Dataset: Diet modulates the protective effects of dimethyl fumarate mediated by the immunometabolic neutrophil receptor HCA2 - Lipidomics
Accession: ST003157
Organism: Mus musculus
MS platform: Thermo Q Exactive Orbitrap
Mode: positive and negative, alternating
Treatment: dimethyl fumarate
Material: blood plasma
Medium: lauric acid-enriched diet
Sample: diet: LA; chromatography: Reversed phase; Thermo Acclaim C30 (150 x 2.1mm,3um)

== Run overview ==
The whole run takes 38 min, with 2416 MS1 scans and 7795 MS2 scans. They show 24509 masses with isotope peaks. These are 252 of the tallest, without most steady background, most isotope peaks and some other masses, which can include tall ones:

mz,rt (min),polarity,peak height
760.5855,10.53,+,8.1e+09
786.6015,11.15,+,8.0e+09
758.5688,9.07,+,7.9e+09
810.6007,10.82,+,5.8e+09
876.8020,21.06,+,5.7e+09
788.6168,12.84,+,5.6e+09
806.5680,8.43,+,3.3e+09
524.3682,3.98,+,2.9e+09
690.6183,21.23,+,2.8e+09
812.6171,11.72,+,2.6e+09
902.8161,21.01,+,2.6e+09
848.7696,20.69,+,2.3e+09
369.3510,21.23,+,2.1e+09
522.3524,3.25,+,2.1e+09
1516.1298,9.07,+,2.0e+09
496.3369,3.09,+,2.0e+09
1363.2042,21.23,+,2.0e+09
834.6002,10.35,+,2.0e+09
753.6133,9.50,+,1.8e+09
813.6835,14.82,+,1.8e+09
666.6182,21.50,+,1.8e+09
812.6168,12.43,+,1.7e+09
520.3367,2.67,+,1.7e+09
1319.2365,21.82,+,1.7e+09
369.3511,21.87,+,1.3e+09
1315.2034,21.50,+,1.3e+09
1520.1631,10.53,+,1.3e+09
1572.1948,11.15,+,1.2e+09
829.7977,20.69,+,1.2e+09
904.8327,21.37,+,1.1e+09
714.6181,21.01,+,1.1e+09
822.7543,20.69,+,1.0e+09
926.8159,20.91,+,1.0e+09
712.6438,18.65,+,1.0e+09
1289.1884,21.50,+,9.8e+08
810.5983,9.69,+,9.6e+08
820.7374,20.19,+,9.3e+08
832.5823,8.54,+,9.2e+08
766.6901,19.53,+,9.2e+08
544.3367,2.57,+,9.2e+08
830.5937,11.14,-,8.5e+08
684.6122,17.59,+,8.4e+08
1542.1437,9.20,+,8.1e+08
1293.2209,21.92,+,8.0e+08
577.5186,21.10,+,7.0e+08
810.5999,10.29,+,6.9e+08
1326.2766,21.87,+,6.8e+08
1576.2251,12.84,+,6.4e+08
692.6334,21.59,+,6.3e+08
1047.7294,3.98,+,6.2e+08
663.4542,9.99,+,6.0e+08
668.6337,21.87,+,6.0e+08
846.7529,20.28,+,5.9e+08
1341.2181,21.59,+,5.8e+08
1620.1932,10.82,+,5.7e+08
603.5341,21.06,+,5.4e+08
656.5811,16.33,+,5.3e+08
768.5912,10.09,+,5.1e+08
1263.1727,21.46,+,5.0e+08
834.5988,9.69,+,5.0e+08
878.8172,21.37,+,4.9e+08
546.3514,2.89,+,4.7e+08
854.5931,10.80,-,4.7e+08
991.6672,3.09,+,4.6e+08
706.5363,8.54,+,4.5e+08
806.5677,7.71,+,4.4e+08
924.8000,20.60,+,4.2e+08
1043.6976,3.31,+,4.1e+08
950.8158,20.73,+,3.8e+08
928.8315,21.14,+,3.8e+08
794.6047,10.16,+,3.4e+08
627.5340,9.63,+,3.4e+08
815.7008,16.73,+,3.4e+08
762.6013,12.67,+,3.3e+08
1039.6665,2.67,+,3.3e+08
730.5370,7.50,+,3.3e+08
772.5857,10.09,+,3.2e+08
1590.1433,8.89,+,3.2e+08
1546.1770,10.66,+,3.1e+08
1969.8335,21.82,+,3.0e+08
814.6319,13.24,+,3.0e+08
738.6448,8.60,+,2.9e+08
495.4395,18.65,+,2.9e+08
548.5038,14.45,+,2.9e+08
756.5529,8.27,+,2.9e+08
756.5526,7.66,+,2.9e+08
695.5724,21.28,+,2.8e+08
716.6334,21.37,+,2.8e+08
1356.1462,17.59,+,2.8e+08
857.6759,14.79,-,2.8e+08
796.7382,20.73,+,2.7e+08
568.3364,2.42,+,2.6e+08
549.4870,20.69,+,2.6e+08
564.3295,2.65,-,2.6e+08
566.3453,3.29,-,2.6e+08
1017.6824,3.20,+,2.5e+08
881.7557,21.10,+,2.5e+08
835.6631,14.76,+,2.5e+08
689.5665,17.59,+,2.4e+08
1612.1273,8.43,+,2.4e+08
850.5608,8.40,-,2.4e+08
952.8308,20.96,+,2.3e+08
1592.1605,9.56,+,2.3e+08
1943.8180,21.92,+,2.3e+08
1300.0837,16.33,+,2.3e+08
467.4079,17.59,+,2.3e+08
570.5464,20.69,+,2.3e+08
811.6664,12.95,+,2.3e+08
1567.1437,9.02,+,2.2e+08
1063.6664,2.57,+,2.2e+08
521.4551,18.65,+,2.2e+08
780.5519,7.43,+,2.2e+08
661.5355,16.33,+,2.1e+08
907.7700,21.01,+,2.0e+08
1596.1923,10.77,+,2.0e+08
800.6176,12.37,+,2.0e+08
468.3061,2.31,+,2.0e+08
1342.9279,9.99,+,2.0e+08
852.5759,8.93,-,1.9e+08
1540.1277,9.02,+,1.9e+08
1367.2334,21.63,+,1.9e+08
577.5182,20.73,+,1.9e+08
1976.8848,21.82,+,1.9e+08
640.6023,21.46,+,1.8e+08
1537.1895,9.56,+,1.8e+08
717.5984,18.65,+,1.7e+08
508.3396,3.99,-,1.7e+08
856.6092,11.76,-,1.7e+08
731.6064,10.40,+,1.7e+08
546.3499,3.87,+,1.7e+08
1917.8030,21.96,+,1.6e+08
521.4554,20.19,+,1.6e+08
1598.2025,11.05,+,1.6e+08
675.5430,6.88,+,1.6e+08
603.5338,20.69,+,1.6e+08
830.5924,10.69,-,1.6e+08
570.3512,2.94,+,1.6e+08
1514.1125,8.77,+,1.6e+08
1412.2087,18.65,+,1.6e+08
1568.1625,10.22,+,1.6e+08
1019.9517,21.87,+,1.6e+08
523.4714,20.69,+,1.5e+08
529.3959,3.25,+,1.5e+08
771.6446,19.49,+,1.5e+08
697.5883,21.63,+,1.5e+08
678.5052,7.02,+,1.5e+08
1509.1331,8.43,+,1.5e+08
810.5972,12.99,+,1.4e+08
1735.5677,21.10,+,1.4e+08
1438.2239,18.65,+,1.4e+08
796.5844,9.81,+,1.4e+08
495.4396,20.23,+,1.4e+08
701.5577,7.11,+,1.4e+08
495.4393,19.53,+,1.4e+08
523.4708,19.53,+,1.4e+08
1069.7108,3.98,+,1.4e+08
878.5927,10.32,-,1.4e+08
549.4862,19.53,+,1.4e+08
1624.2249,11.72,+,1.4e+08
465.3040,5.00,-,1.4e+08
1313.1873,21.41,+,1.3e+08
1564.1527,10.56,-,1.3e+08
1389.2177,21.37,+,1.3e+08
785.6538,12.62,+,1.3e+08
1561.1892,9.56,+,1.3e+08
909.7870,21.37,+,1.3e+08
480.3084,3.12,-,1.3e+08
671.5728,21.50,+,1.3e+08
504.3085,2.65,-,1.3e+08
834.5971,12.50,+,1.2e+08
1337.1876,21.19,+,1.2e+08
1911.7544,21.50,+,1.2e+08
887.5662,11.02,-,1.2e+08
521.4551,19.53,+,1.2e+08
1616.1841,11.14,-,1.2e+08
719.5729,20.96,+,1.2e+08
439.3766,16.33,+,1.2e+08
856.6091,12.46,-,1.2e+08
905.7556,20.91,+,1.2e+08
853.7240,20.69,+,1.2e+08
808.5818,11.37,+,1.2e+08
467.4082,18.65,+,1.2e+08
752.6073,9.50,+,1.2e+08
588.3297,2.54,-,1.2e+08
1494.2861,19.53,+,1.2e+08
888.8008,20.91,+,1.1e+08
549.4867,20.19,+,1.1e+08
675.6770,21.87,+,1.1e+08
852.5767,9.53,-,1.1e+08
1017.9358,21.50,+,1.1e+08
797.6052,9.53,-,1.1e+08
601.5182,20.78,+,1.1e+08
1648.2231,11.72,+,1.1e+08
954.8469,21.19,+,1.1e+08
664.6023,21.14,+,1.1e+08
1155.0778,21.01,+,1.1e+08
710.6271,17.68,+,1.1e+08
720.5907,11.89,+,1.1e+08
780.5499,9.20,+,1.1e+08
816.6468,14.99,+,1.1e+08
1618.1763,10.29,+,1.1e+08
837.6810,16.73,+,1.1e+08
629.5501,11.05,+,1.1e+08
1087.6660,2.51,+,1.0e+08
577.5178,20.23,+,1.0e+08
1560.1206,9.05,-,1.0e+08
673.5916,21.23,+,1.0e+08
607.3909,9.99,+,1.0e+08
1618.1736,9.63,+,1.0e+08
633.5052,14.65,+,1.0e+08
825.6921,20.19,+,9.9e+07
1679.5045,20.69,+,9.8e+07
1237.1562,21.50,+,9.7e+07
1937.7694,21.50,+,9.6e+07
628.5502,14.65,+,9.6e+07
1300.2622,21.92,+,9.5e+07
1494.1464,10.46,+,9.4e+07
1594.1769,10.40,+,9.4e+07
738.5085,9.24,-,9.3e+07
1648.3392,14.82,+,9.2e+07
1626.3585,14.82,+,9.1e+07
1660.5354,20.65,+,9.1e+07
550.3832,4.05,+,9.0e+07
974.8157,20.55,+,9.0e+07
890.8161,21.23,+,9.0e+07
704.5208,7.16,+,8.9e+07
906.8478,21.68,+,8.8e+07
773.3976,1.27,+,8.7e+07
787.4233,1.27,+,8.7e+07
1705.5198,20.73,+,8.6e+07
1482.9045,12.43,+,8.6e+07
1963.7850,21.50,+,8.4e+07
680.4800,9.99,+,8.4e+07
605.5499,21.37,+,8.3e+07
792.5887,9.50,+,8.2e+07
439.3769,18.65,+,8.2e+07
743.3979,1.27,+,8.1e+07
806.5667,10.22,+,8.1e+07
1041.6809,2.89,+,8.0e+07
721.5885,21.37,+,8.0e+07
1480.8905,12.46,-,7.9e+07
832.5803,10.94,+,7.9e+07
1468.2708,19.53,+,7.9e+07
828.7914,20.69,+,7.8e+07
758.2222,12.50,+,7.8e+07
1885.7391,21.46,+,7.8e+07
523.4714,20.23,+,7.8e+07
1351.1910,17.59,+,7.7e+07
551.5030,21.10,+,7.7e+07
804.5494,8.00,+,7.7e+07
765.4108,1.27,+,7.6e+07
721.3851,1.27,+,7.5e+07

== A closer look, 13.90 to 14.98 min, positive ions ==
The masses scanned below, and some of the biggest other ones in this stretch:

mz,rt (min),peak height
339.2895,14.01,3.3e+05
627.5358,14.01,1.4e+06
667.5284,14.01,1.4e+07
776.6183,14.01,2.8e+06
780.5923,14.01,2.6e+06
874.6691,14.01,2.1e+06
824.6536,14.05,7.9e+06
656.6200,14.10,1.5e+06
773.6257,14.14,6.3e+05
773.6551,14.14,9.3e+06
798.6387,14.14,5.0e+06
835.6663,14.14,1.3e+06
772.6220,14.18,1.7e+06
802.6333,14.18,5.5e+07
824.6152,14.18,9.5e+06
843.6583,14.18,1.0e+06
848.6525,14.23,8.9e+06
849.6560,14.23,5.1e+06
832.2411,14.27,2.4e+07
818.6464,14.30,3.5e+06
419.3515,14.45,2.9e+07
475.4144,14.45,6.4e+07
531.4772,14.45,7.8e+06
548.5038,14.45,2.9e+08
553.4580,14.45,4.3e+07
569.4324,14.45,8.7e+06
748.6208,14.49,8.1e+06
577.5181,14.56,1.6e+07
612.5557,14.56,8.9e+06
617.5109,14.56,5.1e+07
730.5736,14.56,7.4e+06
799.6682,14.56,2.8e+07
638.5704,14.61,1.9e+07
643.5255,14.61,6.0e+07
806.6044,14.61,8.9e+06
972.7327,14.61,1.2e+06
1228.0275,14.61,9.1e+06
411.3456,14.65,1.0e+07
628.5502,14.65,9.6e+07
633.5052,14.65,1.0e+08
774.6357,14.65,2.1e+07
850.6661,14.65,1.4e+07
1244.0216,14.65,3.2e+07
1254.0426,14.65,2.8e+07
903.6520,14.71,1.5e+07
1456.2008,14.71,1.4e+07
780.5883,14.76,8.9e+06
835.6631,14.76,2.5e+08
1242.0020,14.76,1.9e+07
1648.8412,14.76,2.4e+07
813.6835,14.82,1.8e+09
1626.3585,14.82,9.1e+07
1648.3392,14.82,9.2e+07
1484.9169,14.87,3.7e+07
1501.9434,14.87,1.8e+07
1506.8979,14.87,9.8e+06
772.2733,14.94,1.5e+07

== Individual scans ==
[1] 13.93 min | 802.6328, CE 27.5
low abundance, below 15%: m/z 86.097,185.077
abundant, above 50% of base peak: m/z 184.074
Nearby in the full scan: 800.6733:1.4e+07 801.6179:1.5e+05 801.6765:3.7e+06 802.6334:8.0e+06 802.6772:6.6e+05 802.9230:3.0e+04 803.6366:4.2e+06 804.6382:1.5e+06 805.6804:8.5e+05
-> Lipid: PC 37:1 (C45H88NO8P, [M+H]+).
Fragment ions: 184.074 = C5H15NO4P+

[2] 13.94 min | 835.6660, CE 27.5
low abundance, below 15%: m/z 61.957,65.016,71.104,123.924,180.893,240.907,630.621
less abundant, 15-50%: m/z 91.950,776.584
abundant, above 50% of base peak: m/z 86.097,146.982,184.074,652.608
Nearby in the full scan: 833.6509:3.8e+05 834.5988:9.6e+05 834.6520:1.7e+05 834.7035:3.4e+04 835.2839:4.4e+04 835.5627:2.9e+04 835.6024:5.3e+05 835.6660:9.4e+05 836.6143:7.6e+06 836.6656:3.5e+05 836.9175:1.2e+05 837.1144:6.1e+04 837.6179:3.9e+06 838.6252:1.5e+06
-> C47H93N2NaO6P+; most likely C47H93N2O6P as [M+Na]+. No structure assigned. Estimated probability 0.95. Likely class: Sphingolipids.
Fragment ions: 652.608 = C44H78NO2+ | 146.982 = C2H5NaO4P+ | 86.097 = C5H12N+

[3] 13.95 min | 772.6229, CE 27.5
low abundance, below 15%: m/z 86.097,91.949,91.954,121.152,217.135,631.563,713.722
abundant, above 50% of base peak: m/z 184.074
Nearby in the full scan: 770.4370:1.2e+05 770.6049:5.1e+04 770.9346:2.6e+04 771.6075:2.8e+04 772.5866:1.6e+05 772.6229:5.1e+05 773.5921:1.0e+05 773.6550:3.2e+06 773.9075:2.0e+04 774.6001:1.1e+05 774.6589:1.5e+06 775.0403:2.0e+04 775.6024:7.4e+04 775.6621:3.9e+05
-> [M+H]+ of PC O-36:2, C44H86NO7P (rule-based lipid annotation).
Fragment ions: 184.074 = C5H15NO4P+

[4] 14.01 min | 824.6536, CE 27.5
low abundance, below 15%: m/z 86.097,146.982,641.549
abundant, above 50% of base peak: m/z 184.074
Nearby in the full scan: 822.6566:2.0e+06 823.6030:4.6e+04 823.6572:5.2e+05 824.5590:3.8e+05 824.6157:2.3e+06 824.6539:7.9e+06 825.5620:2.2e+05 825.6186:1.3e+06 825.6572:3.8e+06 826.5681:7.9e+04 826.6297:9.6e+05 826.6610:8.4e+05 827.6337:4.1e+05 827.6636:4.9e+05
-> Lipid PC O-40:4 (C48H90NO7P, [M+H]+); chains and positions are not fixed. Estimated probability 0.93.
Fragment ions: 184.074 = C5H15NO4P+ | 86.097 = C5H12N+

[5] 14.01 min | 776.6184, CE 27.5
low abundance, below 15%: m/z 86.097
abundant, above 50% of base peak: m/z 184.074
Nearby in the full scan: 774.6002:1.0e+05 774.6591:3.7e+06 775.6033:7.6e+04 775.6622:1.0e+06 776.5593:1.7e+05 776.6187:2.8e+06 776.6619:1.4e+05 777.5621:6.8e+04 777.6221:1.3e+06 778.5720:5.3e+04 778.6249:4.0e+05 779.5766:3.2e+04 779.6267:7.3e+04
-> Level 3: PC 35:0 | C43H86NO8P | [M+H]+. Sum composition; the individual chains are not resolved.
Fragment ions: 184.074 = C5H15NO4P+

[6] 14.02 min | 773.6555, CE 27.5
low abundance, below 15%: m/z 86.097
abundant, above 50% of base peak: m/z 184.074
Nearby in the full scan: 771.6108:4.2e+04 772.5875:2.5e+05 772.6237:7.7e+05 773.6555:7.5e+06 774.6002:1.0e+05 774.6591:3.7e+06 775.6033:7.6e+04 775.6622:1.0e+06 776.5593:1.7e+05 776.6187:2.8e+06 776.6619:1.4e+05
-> Lipid SM 39:1;O2 (C44H89N2O6P, [M+H]+); chains and positions are not fixed. Estimated probability 0.97.
Fragment ions: 184.074 = C5H15NO4P+

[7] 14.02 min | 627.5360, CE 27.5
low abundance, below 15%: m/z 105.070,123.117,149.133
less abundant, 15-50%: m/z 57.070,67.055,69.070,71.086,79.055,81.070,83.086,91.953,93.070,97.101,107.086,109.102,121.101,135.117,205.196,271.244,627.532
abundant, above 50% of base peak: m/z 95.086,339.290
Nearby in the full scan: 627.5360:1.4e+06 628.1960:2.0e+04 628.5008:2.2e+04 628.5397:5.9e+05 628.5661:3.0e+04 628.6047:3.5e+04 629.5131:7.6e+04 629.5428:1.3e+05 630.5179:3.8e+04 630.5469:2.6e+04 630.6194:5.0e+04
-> C41H71O4+; most likely C41H72O5 as [M+H-H2O]+. No structure assigned. Estimated probability 0.96. Likely class: Glycerolipids.
Fragment ions: 627.532 = C41H71O4+ (precursor) | 339.290 = C21H39O3+ | 271.244 = C20H31+ | 205.196 = C15H25+ | 149.133 = C11H17+ | 135.117 = C10H15+ | 123.117 = C9H15+ | 121.101 = C9H13+ | 109.102 = C8H13+ | 107.086 = C8H11+ | 105.070 = C8H9+ | 97.101 = C7H13+ | 95.086 = C7H11+ | 93.070 = C7H9+ | 83.086 = C6H11+ | 81.070 = C6H9+ | 79.055 = C6H7+ | 71.086 = C5H11+ | 69.070 = C5H9+ | 67.055 = C5H7+ | 57.070 = C4H9+

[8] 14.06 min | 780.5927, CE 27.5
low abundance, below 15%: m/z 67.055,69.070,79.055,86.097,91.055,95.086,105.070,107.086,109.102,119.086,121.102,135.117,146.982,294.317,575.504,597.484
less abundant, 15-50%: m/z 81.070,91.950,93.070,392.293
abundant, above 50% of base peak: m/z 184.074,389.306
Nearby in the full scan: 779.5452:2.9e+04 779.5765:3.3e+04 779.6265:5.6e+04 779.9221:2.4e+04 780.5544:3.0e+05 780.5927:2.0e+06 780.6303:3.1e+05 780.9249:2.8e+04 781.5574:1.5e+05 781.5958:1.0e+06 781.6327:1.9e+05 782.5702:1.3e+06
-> Composition C45H83NO7P+; not identified further. Estimated probability 1.00. Likely class: Glycerophospholipids.
Fragment ions: 597.484 = C32H70O7P+ | 575.504 = C37H67O4+ | 389.306 = C25H41O3+ | 294.317 = C20H40N+ | 184.074 = C5H15NO4P+ | 135.117 = C10H15+ | 121.102 = C9H13+ | 119.086 = C9H11+ | 109.102 = C8H13+ | 107.086 = C8H11+ | 105.070 = C8H9+ | 95.086 = C7H11+ | 93.070 = C7H9+ | 91.055 = C7H7+ | 86.097 = C5H12N+ | 81.070 = C6H9+ | 79.055 = C6H7+ | 69.070 = C5H9+ | 67.055 = C5H7+

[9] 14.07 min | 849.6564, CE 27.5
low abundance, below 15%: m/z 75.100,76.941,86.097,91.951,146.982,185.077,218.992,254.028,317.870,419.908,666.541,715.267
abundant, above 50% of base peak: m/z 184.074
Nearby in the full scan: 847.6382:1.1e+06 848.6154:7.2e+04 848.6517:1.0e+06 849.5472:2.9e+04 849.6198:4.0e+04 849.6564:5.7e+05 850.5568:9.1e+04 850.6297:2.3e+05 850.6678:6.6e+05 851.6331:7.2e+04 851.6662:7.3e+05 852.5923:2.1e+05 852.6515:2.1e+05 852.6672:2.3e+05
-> Probably PC O-42:6, C50H90NO7P, as [M+H]+. The selected precursor is its M+1 isotope peak. Estimated probability 0.81.

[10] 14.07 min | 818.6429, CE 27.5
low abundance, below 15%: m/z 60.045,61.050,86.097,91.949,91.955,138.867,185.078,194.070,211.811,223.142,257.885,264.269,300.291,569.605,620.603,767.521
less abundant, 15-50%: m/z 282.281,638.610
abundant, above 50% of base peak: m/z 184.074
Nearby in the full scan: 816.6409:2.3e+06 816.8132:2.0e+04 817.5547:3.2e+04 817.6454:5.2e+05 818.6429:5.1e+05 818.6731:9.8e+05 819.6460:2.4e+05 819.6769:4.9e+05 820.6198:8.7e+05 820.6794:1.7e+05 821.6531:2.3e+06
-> Composition C47H90NNaO6P+; not identified further. This ion alone may not settle the call. Estimated probability 0.96.
Fragment ions: 620.603 = C40H78NO3+ | 300.291 = C18H38NO2+ | 282.281 = C18H36NO+ | 86.097 = C5H12N+ | 60.045 = C2H6NO+

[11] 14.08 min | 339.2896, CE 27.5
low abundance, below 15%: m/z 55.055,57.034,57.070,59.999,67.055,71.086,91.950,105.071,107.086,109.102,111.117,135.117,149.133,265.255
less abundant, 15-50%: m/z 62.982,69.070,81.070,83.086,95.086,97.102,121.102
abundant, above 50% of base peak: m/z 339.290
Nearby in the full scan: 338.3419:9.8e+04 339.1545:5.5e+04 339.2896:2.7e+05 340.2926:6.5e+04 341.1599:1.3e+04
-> Elutes with scan 7, whose fragments include this mass, so it may be a piece broken off in the ion source. Going by this scan only: Composition C21H39O3+; not identified further. May be an in-source fragment. Estimated probability 1.00.
Fragment ions: 339.290 = C21H39O3+ (precursor) | 265.255 = C18H33O+ loss of C3H6O2 | 149.133 = C11H17+ | 135.117 = C10H15+ | 121.102 = C9H13+ | 111.117 = C8H15+ | 109.102 = C8H13+ | 107.086 = C8H11+ | 105.071 = C8H9+ | 97.102 = C7H13+ | 95.086 = C7H11+ | 83.086 = C6H11+ | 81.070 = C6H9+ | 71.086 = C5H11+ | 69.070 = C5H9+ | 67.055 = C5H7+ | 57.070 = C4H9+ | 57.034 = C3H5O+ | 55.055 = C4H7+

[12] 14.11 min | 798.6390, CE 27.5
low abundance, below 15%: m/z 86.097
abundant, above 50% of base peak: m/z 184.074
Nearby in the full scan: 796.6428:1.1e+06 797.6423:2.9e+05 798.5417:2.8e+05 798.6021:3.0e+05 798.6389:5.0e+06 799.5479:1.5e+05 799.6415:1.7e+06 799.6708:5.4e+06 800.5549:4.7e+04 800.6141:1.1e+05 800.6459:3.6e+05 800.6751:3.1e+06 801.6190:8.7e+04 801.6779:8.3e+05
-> Lipid: PC O-38:3 (C46H88NO7P, [M+H]+). Only the total of carbons and double bonds is known.
Fragment ions: 184.074 = C5H15NO4P+

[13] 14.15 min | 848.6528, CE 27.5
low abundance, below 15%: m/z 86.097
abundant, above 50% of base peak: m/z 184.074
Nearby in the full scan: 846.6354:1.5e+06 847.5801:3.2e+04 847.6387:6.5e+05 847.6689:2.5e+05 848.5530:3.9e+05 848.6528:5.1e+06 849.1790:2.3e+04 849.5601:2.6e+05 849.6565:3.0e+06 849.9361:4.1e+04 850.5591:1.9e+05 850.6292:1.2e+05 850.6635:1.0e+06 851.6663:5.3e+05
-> Lipid: PC O-42:6 (C50H90NO7P, [M+H]+).
Fragment ions: 184.074 = C5H15NO4P+ | 86.097 = C5H12N+

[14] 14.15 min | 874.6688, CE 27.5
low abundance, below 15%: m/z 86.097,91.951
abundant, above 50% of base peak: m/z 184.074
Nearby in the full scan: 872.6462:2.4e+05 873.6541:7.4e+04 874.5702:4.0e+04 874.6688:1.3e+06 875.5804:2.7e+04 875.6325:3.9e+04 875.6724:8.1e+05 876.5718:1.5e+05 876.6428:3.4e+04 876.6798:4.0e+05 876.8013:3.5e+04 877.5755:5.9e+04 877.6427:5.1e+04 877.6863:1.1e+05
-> Lipid: PC O-44:7 (C52H92NO7P, [M+H]+).
Fragment ions: 184.074 = C5H15NO4P+

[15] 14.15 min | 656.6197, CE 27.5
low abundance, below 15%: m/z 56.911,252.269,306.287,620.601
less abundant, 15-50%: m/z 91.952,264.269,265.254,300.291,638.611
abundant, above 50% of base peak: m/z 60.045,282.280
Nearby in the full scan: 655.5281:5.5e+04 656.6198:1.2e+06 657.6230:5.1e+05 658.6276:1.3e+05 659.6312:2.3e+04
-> C40H82NO5+; most likely C40H81NO5 as [M+H]+. No structure assigned. Estimated probability 0.96. Likely class: Sphingolipids.
Fragment ions: 638.611 = C40H80NO4+ loss of H2O | 620.601 = C40H78NO3+ loss of 2 H2O | 300.291 = C18H38NO2+ | 282.280 = C18H36NO+ | 265.254 = C18H33O+ | 264.269 = C18H34N+ | 252.269 = C17H34N+ | 60.045 = C2H6NO+

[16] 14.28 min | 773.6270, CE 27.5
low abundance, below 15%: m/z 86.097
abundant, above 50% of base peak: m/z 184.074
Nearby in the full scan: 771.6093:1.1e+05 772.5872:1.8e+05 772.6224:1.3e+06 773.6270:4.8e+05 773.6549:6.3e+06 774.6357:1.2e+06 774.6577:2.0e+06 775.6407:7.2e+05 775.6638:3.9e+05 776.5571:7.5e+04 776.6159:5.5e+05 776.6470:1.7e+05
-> Probably PC O-36:2, C44H86NO7P, as [M+H]+. The selected precursor is its M+1 isotope peak. Estimated probability 0.76. The spectrum may be mixed.

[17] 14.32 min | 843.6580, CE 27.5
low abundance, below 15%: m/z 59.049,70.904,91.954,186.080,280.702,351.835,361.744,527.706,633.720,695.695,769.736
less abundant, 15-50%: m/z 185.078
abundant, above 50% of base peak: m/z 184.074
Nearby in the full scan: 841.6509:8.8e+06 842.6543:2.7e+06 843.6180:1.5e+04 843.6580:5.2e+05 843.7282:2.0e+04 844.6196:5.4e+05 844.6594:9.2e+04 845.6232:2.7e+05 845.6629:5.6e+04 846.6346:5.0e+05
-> Tentatively the lipid PC 37:1 (C45H88NO8P, [M+CH3CN+H]+). This ion alone may not settle the call. Estimated probability 0.56.
Fragment ions: 184.074 = C5H15NO4P+ | 59.049 = C3H7O+

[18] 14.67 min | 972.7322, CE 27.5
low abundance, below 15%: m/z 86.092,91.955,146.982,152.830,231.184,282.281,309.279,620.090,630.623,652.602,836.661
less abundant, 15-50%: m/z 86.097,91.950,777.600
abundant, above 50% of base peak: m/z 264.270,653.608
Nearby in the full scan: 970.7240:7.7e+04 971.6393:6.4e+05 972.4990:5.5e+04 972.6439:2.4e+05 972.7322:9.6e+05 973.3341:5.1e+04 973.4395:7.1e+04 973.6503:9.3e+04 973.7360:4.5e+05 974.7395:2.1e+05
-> Lipid Hex2Cer 42:2;O2 (C54H101NO13, [M+H]+); chains and positions are not fixed. Estimated probability 0.92.
Fragment ions: 836.661 = C49H90NO9+ | 653.608 = C41H81O5+ | 630.623 = C42H80NO2+ | 309.279 = C20H37O2+ | 282.281 = C18H36NO+ | 264.270 = C18H34N+ | 86.097 = C5H12N+

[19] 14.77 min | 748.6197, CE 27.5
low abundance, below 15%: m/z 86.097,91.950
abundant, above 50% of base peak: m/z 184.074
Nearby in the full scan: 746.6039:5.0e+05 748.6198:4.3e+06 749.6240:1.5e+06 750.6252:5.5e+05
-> Lipid PC O-34:0 (C42H86NO7P, [M+H]+); chains and positions are not fixed. Estimated probability 1.00.
Fragment ions: 184.074 = C5H15NO4P+

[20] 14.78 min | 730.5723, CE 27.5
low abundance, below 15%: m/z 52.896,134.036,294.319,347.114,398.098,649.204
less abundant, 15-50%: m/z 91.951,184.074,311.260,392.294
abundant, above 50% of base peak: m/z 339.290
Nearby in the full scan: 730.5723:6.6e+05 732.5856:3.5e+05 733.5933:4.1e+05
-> Composition C41H81NO7P+; not identified further. Estimated probability 0.99. Likely class: Glycerophospholipids.
Fragment ions: 339.290 = C21H39O3+ | 311.260 = C19H35O3+ | 184.074 = C5H15NO4P+

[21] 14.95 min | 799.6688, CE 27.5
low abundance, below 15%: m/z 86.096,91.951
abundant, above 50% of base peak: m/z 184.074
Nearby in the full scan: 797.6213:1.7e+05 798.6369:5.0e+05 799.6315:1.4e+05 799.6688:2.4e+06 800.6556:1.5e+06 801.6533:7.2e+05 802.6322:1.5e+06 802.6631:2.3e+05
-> Level 3: SM 41:2;O2 | C46H91N2O6P | [M+H]+.
Fragment ions: 184.074 = C5H15NO4P+ | 86.096 = C5H12N+

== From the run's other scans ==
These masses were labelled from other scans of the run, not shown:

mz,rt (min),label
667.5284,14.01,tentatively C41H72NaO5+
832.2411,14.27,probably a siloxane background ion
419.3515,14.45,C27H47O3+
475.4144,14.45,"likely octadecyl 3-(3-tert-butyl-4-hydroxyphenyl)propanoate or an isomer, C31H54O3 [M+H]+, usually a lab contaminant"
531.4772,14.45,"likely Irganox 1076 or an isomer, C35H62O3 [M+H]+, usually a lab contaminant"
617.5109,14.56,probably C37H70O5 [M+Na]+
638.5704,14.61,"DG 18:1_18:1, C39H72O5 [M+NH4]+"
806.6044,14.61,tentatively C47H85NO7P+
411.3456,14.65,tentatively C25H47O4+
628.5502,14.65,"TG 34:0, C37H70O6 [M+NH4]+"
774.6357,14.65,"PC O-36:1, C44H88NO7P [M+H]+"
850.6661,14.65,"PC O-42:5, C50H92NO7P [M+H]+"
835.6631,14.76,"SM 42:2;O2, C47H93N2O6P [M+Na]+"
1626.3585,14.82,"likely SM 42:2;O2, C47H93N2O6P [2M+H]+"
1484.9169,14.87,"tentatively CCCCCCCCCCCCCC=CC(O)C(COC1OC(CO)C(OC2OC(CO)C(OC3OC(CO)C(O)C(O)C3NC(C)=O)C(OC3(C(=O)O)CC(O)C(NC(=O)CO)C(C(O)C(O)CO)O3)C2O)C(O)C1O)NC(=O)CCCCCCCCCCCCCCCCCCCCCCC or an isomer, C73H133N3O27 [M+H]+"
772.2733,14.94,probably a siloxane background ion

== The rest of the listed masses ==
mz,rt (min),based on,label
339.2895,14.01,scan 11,C21H39O3+
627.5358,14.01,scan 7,probably C41H72O5 [M+H-H2O]+
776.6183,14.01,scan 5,"PC 35:0, C43H86NO8P [M+H]+"
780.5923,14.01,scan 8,C45H83NO7P+
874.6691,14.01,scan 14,"PC O-44:7, C52H92NO7P [M+H]+"
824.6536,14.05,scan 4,"PC O-40:4, C48H90NO7P [M+H]+"
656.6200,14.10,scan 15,probably C40H81NO5 [M+H]+
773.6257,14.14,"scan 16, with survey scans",probably an isotope peak of 772.6220
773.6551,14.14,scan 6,"SM 39:1;O2, C44H89N2O6P [M+H]+"
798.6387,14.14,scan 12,"PC O-38:3, C46H88NO7P [M+H]+"
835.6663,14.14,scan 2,probably C47H93N2O6P [M+Na]+
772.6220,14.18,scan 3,"PC O-36:2, C44H86NO7P [M+H]+"
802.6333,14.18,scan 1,"PC 37:1, C45H88NO8P [M+H]+"
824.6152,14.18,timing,probably [M+Na]+ of the molecule that gives 802.6333 (PC 37:1)
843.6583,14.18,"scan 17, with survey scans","probably an isotope peak of 840.6486, and not the ion that its scan alone suggests"
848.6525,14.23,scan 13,"PC O-42:6, C50H90NO7P [M+H]+"
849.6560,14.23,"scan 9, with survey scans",probably an isotope peak of 848.6525
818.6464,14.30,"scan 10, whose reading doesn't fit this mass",not assigned
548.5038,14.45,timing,"probably [M+NH4]+ of the molecule that gives 531.4772 (likely Irganox 1076 or an isomer), usually a lab contaminant"
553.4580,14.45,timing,"probably [M+Na]+ of the molecule that gives 531.4772 (likely Irganox 1076 or an isomer), usually a lab contaminant"
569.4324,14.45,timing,"probably [M+K]+ of the molecule that gives 531.4772 (likely Irganox 1076 or an isomer), usually a lab contaminant"
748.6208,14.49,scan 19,"PC O-34:0, C42H86NO7P [M+H]+"
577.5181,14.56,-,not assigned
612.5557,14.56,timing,probably [M+NH4]+ of the molecule that gives 617.5109 (C37H70O5)
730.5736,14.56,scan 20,C41H81NO7P+
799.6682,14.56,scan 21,"SM 41:2;O2, C46H91N2O6P [M+H]+"
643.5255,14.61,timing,probably [M+Na]+ of the molecule that gives 638.5704 (DG 18:1_18:1)
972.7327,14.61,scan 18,"Hex2Cer 42:2;O2, C54H101NO13 [M+H]+"
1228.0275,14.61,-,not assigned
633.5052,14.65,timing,probably [M+Na]+ of the molecule that gives 628.5502 (TG 34:0)
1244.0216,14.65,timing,probably [2M+Na]+ of the molecule that gives 628.5502 (TG 34:0)
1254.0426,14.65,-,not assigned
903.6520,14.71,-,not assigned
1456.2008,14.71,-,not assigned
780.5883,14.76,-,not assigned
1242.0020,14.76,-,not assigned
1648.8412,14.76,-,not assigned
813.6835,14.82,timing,probably [M+H]+ of the molecule that gives 835.6631 (SM 42:2;O2)
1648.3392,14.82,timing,probably [2M+Na]+ of the molecule that gives 835.6631 (SM 42:2;O2)
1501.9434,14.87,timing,probably [M+NH4]+ of the molecule that gives 1484.9169 (C73H133N3O27)
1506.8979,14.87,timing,probably [M+Na]+ of the molecule that gives 1484.9169 (C73H133N3O27)

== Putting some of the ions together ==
- At 14.18 min, 2 masses probably come from one molecule, PC 37:1 (C45H88NO8P): 802.6333 [M+H]+ and 824.6152 [M+Na]+.
- At 14.45 min, 4 masses probably come from one molecule, likely Irganox 1076 or an isomer (C35H62O3), usually a lab contaminant: 531.4772 [M+H]+, 553.4580 [M+Na]+, 548.5038 [M+NH4]+ and 569.4324 [M+K]+.
- At 14.56 min, 2 masses probably come from one molecule, C37H70O5: 617.5109 [M+Na]+ and 612.5557 [M+NH4]+.
- At 14.61 min, 2 masses probably come from one molecule, DG 18:1_18:1 (C39H72O5): 638.5704 [M+NH4]+ and 643.5255 [M+Na]+.
- At 14.65 min, 3 masses probably come from one molecule, TG 34:0 (C37H70O6): 628.5502 [M+NH4]+, 633.5052 [M+Na]+ and 1244.0216 [2M+Na]+.
- At 14.76 min, 3 masses probably come from one molecule, SM 42:2;O2 (C47H93N2O6P): 835.6631 [M+Na]+, 813.6835 [M+H]+ and 1648.3392 [2M+Na]+.
- At 14.87 min, 3 masses probably come from one molecule, tentatively CCCCCCCCCCCCCC=CC(O)C(COC1OC(CO)C(OC2OC(CO)C(OC3OC(CO)C(O)C(O)C3NC(C)=O)C(OC3(C(=O)O)CC(O)C(NC(=O)CO)C(C(O)C(O)CO)O3)C2O)C(O)C1O)NC(=O)CCCCCCCCCCCCCCCCCCCCCCC or an isomer (C73H133N3O27): 1484.9169 [M+H]+, 1506.8979 [M+Na]+ and 1501.9434 [M+NH4]+.